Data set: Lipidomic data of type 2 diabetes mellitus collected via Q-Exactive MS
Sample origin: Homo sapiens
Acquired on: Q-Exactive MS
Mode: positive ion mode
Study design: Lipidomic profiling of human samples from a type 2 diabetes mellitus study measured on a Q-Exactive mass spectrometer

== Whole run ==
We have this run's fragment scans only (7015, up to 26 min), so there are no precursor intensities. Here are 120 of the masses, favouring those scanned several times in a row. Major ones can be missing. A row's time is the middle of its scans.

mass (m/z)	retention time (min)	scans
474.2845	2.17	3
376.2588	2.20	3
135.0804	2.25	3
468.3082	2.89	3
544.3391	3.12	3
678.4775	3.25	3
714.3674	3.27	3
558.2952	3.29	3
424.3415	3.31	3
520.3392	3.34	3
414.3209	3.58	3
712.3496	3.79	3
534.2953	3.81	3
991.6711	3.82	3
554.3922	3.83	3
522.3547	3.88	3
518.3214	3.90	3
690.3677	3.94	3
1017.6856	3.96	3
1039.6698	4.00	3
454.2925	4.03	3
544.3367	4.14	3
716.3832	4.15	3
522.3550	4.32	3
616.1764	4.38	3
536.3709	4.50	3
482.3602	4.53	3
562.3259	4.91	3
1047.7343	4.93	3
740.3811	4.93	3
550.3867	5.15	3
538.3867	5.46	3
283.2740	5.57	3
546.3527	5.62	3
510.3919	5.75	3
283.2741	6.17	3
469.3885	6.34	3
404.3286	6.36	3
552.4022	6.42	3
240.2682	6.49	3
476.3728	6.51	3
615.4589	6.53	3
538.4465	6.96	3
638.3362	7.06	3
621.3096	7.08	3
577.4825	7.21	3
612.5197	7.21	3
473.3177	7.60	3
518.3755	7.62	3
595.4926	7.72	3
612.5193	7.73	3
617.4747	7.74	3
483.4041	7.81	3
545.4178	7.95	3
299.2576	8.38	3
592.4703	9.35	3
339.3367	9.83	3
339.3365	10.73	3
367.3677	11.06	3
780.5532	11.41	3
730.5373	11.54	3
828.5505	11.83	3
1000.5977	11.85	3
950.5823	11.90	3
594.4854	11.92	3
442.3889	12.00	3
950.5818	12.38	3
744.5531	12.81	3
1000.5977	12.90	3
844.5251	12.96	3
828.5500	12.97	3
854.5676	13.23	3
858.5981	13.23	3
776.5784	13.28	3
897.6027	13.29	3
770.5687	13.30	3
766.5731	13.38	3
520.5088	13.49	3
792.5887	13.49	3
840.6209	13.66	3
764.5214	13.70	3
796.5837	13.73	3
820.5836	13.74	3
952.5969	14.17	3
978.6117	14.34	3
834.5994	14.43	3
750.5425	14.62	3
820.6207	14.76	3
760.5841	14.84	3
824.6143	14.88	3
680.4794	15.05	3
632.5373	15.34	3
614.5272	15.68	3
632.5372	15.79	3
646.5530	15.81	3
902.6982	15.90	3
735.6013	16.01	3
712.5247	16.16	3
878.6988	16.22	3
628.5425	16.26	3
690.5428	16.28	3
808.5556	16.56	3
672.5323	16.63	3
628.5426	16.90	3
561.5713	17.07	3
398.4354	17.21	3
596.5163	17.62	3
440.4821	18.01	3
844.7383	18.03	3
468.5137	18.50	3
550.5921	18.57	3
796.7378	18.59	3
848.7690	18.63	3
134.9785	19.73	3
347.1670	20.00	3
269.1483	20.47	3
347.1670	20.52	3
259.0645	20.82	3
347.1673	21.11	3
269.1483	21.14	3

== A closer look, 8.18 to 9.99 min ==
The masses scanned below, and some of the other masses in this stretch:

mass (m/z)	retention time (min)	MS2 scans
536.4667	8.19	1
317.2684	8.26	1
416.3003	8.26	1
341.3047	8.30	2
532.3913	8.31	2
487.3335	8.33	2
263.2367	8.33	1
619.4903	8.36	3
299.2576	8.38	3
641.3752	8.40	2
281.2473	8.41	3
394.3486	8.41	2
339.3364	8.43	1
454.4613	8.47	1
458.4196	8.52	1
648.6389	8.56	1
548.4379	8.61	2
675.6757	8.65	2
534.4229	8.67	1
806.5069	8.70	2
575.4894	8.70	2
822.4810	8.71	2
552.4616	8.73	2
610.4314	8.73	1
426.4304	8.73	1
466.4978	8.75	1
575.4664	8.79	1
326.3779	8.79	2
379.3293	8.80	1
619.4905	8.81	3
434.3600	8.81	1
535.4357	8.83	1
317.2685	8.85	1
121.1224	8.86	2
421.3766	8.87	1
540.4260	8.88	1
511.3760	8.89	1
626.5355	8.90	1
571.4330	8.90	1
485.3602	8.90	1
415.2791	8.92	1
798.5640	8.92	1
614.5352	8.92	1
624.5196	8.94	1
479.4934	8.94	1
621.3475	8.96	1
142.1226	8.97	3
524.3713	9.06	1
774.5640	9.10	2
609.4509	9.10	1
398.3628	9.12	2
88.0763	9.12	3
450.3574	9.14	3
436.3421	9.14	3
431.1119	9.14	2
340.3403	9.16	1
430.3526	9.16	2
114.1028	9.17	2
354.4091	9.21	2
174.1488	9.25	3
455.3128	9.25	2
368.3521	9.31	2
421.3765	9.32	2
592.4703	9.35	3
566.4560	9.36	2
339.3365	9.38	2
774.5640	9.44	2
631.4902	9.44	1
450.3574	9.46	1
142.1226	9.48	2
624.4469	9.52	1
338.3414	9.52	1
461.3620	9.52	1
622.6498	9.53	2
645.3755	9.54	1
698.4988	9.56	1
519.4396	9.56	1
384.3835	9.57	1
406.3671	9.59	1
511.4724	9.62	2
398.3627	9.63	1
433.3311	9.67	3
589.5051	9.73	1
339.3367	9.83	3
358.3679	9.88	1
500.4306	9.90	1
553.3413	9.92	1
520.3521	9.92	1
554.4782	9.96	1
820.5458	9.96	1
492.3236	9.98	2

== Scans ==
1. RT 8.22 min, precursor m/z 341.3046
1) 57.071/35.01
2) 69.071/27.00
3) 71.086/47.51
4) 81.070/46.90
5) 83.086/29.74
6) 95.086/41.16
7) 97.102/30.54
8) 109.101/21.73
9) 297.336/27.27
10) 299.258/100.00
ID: Fragment formulas: 95.086 C7H11+, 81.070 C6H9+, 71.086 C5H11+. Likely formula C21H40O3 ([M+H]+, ion C21H41O3+). (p = 0.91)

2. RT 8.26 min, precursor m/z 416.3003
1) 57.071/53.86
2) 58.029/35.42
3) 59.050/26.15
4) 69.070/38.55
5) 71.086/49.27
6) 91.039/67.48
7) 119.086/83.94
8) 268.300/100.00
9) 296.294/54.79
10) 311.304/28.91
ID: Peaks explained: 268.300 C18H38N+, 119.086 C9H11+, 91.039 C3H7O3+, 57.071 C4H9+. Composition C22H42NO6+; not identified further. (p = 0.92)

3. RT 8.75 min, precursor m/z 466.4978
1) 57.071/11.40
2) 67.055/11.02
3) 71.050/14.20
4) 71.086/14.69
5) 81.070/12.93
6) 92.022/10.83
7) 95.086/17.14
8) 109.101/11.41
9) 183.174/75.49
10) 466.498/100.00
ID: Fragments: 183.174 C12H23O+, 95.086 C7H11+. Composition C31H64NO+; not identified further. (p = 0.94).
Structure candidates for C31H64NO [M]+, most likely first:
CCCCCCCCCCCCCCCCC[N+](C)(C)CCCC(=O)CCCCCCCC (in silico) 0.14
not listed 0.86

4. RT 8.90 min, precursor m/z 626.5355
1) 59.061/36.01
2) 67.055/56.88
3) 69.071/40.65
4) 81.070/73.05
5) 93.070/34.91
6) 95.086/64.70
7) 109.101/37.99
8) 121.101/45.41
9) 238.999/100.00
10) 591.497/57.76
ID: Fragment formulas: 121.101 C9H13+, 109.101 C8H13+, 95.086 C7H11+, 81.070 C6H9+, 69.071 C5H9+, 67.055 C5H7+. Likely formula C37H68O6 ([M+NH4]+, ion C37H72NO6+). (p = 0.76)

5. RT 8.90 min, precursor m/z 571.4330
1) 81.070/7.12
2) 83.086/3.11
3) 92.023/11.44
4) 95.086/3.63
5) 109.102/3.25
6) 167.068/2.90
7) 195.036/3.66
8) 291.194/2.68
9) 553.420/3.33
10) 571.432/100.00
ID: Fragment formulas: 95.086 C7H11+, 81.070 C6H9+. Ion formula probably C34H60NaO5+. (p = 0.54)

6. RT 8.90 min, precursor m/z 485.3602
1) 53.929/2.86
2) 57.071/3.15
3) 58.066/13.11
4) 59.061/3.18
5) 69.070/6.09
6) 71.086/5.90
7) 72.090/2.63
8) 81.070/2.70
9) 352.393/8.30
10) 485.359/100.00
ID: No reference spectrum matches. No formula scored well. Small ions: 81.070 C6H9+, 71.086 C5H11+, 69.070 C5H9+.

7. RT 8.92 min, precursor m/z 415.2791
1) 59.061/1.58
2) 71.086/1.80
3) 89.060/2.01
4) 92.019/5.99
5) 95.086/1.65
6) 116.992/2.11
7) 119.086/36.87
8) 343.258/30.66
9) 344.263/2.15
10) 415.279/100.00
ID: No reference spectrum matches. No formula scored well. Small ions: 119.086 C9H11+, 89.060 C4H9O2+.

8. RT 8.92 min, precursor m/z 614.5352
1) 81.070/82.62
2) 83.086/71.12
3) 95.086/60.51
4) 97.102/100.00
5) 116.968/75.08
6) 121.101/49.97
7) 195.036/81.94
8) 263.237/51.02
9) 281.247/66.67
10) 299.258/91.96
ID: Fragments: 299.258 C18H35O3+, 97.102 C7H13+, 83.086 C6H11+, 81.070 C6H9+. Ion formula probably C36H72NO6+. (p = 0.68)

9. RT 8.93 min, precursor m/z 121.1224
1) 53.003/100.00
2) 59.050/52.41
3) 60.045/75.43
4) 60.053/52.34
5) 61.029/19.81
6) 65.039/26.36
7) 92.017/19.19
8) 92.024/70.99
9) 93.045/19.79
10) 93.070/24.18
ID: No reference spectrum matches. No formula scored well.

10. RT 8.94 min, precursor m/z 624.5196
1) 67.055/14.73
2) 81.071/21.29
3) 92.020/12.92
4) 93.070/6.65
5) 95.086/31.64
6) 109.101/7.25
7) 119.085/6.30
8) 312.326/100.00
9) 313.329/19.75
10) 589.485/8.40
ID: Assigned product ions: 312.326 C20H42NO+, 95.086 C7H11+. Ion formula probably C37H70NO6+. (p = 0.56)

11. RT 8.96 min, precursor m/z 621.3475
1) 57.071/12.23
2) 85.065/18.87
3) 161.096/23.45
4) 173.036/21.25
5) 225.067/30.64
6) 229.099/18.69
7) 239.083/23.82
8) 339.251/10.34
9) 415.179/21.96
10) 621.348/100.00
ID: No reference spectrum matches. No formula scored well. Small ions: 85.065 C5H9O+.

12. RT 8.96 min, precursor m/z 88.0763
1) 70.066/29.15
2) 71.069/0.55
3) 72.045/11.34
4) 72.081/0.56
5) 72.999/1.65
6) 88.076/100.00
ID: Fragment formulas: 72.045 C3H6NO+, 70.066 C4H8N+. Likely formula C4H9NO ([M+H]+, ion C4H10NO+). (p = 0.83)

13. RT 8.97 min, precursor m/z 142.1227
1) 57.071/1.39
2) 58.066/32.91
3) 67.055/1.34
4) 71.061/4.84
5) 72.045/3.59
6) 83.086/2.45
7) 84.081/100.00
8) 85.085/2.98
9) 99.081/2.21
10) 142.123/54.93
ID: Peaks explained: 84.081 C5H10N+, 58.066 C3H8N+. Likely formula C8H15NO ([M+H]+, ion C8H16NO+). (p = 0.72)

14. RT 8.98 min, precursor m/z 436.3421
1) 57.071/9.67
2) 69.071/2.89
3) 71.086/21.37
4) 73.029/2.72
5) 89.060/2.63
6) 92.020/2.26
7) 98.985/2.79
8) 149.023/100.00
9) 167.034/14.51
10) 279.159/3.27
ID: Likely formula C26H42O4 ([M+NH4]+, ion C26H46NO4+). (p = 0.91). Likely class: Benzene and substituted derivatives.
Structure candidates for C26H42O4 [M+NH4]+, most likely first:
Dinonyl phthalate, CCCCCCCCCOC(=O)c1ccccc1C(=O)OCCCCCCCCC 0.11
Octyl decyl phthalate, CCCCCCCCCCOC(=O)c1ccccc1C(=O)OCCCCCCCC 0.05
1-O-heptyl 2-O-undecyl benzene-1,2-dicarboxylate, CCCCCCCCCCCOC(=O)c1ccccc1C(=O)OCCCCCCC 0.04
bis(2-ethylheptyl) benzene-1,2-dicarboxylate, CCCCCC(CC)COC(=O)c1ccccc1C(=O)OCC(CC)CCCCC 0.03
not listed 0.77

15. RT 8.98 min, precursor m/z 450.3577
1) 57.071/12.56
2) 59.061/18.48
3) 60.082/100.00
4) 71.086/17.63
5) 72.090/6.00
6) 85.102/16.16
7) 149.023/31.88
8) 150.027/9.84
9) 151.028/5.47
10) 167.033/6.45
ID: Ion formula probably C27H48NO4+. This ion alone may not settle the call. (p = 0.68)

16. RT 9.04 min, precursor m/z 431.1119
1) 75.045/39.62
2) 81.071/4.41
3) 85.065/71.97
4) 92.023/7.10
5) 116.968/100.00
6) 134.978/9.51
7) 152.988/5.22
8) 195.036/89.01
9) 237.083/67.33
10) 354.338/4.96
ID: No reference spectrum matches. No formula scored well. Small ions: 85.065 C5H9O+, 75.045 C3H7O2+.

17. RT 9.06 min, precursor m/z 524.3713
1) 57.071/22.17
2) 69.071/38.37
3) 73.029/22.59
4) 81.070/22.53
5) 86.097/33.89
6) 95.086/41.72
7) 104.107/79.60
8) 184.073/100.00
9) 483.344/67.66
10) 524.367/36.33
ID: Fragments: 184.073 C5H15NO4P+, 104.107 C5H14NO+. Ion formula probably C26H55NO7P+. (p = 0.86) Likely class: Glycerophospholipids.

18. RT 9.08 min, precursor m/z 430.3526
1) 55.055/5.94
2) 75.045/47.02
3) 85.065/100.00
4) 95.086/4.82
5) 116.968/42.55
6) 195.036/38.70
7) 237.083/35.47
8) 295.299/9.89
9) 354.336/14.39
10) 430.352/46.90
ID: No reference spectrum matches. No formula scored well. Small ions: 85.065 C5H9O+, 75.045 C3H7O2+.

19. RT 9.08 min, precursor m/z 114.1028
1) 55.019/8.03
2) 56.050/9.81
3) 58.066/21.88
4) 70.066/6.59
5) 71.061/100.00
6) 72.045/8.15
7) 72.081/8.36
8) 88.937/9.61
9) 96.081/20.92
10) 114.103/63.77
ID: Assigned ions: 72.081 C4H10N+, 71.061 C3H7N2+, 58.066 C3H8N+, 56.050 C3H6N+. Likely formula C5H11N3 ([M+H]+, ion C5H12N3+). (p = 0.73)

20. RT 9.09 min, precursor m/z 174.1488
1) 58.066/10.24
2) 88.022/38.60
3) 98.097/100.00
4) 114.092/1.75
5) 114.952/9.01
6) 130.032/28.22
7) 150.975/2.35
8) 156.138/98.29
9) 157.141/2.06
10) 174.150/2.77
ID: Peaks explained: 156.138 C9H18NO+, 98.097 C6H12N+, 58.066 C3H8N+. Composition C9H20NO2+; not identified further. (p = 1.00)

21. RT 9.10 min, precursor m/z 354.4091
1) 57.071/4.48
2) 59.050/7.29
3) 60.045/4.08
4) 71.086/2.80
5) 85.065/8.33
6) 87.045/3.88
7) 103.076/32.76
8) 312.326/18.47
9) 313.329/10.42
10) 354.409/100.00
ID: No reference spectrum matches. No formula scored well. Small ions: 103.076 C5H11O2+, 87.045 C4H7O2+, 85.065 C5H9O+, 71.086 C5H11+.

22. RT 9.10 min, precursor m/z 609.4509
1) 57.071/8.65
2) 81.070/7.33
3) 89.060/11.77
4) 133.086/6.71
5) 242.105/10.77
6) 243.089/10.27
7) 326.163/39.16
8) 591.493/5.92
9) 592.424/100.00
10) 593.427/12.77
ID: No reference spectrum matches. No formula scored well. Small ions: 133.086 C6H13O3+, 89.060 C4H9O2+, 81.070 C6H9+.

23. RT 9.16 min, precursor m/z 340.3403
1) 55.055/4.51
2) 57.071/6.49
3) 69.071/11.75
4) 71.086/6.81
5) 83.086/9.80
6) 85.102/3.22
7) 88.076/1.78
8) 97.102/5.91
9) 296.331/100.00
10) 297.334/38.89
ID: Likely formula C21H42N2O ([M+H]+, ion C21H43N2O+). What was isolated is the M+1 isotope of that ion. (p = 0.81)

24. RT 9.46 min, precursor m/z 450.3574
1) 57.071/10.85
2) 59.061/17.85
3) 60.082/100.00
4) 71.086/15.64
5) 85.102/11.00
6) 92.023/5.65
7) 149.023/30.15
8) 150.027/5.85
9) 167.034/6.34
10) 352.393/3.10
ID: Ion formula probably C27H48NO4+. This ion alone may not settle the call. (p = 0.84)

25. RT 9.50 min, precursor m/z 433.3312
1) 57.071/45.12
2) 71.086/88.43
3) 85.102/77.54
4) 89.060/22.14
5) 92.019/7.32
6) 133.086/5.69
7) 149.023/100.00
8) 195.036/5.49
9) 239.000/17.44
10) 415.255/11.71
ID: Assigned ions: 149.023 C8H5O3+, 71.086 C5H11+. Likely formula C27H44O4 ([M+H]+, ion C27H45O4+). (p = 0.88). Likely class: Benzene and substituted derivatives.
Structure candidates for C27H44O4 [M+H]+, most likely first:
CC(C)CCCCCCCOC(=O)c1ccccc1C(=O)OCCCCCCC(C)C 0.14
2-O-decyl 1-O-nonyl benzene-1,2-dicarboxylate, CCCCCCCCCCOC(=O)c1ccccc1C(=O)OCCCCCCCCC 0.09
not listed 0.77

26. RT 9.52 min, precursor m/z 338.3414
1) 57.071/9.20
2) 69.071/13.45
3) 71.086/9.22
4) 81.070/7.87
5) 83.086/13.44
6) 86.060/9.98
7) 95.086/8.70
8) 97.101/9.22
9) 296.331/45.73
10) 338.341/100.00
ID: Peaks explained: 296.331 C20H42N+, 86.060 C4H8NO+, 83.086 C6H11+, 69.071 C5H9+. Likely formula C22H43NO ([M+H]+, ion C22H44NO+). (p = 0.75)

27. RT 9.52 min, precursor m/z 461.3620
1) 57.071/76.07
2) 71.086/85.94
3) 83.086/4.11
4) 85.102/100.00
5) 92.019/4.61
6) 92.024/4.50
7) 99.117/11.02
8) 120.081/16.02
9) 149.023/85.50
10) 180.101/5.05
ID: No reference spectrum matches. No formula scored well. Small ions: 120.081 C8H10N+, 99.117 C7H15+, 85.102 C6H13+, 71.086 C5H11+. Often a marker: 120.081 (phenylalanine immonium); isomers are possible.

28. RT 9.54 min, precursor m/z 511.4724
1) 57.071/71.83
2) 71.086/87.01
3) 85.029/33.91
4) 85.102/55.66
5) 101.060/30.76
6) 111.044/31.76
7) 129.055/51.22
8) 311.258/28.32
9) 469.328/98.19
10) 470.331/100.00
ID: Assigned ions: 71.086 C5H11+, 57.071 C4H9+. Composition C32H63O4+; not identified further. (p = 0.99) Likely class: Fatty Acyls.

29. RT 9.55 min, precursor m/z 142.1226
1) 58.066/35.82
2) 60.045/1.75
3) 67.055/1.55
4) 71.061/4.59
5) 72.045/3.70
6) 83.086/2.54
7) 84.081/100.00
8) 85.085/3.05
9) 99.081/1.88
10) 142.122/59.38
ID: Likely formula C8H15NO ([M+H]+, ion C8H16NO+). (p = 0.72)

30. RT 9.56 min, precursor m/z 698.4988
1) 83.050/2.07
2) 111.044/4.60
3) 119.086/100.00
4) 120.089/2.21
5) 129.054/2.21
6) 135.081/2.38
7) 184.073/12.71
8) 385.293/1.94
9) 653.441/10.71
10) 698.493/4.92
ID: Ion formula probably C42H68NO7+. A better scan would help confirm this. (p = 0.71).
Structure candidates for C42H64O7 [M+NH4]+, most likely first:
CCCCCCCCCCCCCCCCCC(=O)OCC(O)C1OC(c2ccc(C)c(C)c2)OC2COC(c3ccc(C)c(C)c3)OC21 0.21
not listed 0.79

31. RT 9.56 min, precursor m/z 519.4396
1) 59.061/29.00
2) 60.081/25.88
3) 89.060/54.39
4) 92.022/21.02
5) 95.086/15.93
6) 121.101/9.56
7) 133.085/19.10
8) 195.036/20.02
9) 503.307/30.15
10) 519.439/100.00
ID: Composition C31H60NaO4+; not identified further. This ion alone may not settle the call.

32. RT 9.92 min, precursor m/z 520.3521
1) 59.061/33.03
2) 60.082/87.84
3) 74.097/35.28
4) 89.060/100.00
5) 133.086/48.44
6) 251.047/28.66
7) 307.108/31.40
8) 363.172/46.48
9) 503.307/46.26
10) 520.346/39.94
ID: Ion formula probably C30H51NO4P+.

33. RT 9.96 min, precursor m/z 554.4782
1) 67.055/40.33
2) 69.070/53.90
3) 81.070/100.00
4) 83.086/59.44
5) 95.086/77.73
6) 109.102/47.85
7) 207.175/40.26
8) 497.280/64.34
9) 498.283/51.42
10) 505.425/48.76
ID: Assigned ions: 505.425 C32H57O4+, 109.102 C8H13+, 95.086 C7H11+, 83.086 C6H11+, 81.070 C6H9+, 69.070 C5H9+. Composition C33H64NO5+; not identified further. (p = 0.92)

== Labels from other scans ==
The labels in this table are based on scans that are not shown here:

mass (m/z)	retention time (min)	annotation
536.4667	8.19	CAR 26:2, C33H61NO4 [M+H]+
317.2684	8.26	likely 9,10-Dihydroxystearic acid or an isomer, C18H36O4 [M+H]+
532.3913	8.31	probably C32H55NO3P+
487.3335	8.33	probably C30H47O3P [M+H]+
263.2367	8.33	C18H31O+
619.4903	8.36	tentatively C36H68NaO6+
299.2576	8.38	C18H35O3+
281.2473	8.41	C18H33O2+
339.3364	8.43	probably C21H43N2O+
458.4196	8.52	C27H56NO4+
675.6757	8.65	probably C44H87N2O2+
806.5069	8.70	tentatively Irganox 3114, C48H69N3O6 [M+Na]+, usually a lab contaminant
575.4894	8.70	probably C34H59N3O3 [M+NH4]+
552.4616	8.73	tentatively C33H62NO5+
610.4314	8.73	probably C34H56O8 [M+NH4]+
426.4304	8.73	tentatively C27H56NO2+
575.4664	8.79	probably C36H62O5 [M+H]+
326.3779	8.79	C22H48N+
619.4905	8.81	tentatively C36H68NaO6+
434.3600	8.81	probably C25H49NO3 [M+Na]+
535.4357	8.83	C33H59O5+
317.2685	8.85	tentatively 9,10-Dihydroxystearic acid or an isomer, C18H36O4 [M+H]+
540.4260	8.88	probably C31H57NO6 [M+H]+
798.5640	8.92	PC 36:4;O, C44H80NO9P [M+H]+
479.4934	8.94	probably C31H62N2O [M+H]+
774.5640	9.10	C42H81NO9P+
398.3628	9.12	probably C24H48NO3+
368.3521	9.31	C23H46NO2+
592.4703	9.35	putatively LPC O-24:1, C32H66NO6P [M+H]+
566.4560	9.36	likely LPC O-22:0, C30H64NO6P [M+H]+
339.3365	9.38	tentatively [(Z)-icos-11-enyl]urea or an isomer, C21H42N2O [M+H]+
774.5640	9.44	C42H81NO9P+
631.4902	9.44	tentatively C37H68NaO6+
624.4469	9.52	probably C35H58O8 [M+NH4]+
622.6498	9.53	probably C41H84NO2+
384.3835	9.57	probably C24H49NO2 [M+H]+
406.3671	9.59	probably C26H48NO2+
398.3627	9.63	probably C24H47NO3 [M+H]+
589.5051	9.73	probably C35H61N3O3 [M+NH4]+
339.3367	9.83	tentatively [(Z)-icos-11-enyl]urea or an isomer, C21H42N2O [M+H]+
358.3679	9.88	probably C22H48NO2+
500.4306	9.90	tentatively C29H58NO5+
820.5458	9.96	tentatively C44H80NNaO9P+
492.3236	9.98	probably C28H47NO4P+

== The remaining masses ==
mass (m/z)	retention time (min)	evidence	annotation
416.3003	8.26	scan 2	C22H42NO6+
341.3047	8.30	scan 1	probably C21H40O3 [M+H]+
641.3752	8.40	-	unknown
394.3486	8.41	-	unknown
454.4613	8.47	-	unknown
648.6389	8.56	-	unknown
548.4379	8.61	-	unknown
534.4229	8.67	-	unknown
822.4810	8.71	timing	probably [M+K]+ of the molecule that gives 806.5069 (tentatively Irganox 3114), usually a lab contaminant
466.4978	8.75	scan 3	C31H64NO+
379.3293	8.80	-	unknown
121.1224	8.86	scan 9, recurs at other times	unknown (perhaps background, or a peak's tail)
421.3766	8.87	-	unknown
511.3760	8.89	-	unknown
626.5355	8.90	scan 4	probably C37H68O6 [M+NH4]+
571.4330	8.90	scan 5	tentatively C34H60NaO5+
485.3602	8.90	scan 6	unknown
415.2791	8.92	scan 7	unknown
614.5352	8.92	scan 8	tentatively C36H72NO6+
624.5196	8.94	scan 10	tentatively C37H70NO6+
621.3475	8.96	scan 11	unknown
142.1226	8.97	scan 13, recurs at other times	probably C8H15NO [M+H]+ (perhaps background, or a peak's tail)
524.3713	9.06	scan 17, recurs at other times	tentatively C26H55NO7P+ (perhaps background, or a peak's tail)
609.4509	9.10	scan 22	unknown
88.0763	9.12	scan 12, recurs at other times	probably C4H9NO [M+H]+ (perhaps background, or a peak's tail)
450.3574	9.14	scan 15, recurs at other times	tentatively C27H48NO4+ (perhaps background, or a peak's tail)
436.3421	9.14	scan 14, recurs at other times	probably C26H42O4 [M+NH4]+ (perhaps background, or a peak's tail)
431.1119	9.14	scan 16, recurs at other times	unknown (perhaps background, or a peak's tail)
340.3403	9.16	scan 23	perhaps an isotope peak of C21H43N2O+
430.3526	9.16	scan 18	unknown
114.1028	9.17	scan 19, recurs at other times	probably C5H11N3 [M+H]+ (perhaps background, or a peak's tail)
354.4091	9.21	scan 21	unknown
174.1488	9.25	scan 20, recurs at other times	C9H20NO2+ (perhaps background, or a peak's tail)
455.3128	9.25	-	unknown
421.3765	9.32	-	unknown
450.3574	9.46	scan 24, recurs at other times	tentatively C27H48NO4+ (perhaps background, or a peak's tail)
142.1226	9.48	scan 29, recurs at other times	probably C8H15NO [M+H]+ (perhaps background, or a peak's tail)
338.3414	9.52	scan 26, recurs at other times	probably C22H43NO [M+H]+ (perhaps background, or a peak's tail)
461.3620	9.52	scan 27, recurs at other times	unknown (perhaps background, or a peak's tail)
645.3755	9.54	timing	probably [M+K]+ of the molecule that gives 624.4469 (C35H58O8)
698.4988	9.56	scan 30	tentatively C42H68NO7+
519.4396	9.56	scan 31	probably C31H60NaO4+
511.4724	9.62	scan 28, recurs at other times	C32H63O4+ (perhaps background, or a peak's tail)
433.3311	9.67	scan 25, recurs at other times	probably C27H44O4 [M+H]+ (perhaps background, or a peak's tail)
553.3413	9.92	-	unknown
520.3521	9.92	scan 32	tentatively C30H51NO4P+
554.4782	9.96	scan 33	C33H64NO5+

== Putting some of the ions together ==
- At 8.70 min, 2 masses probably come from one molecule, tentatively Irganox 3114 (C48H69N3O6), usually a lab contaminant: 806.5069 [M+Na]+ and 822.4810 [M+K]+.
- At 9.52 min, 2 masses probably come from one molecule, C35H58O8: 624.4469 [M+NH4]+ and 645.3755 [M+K]+.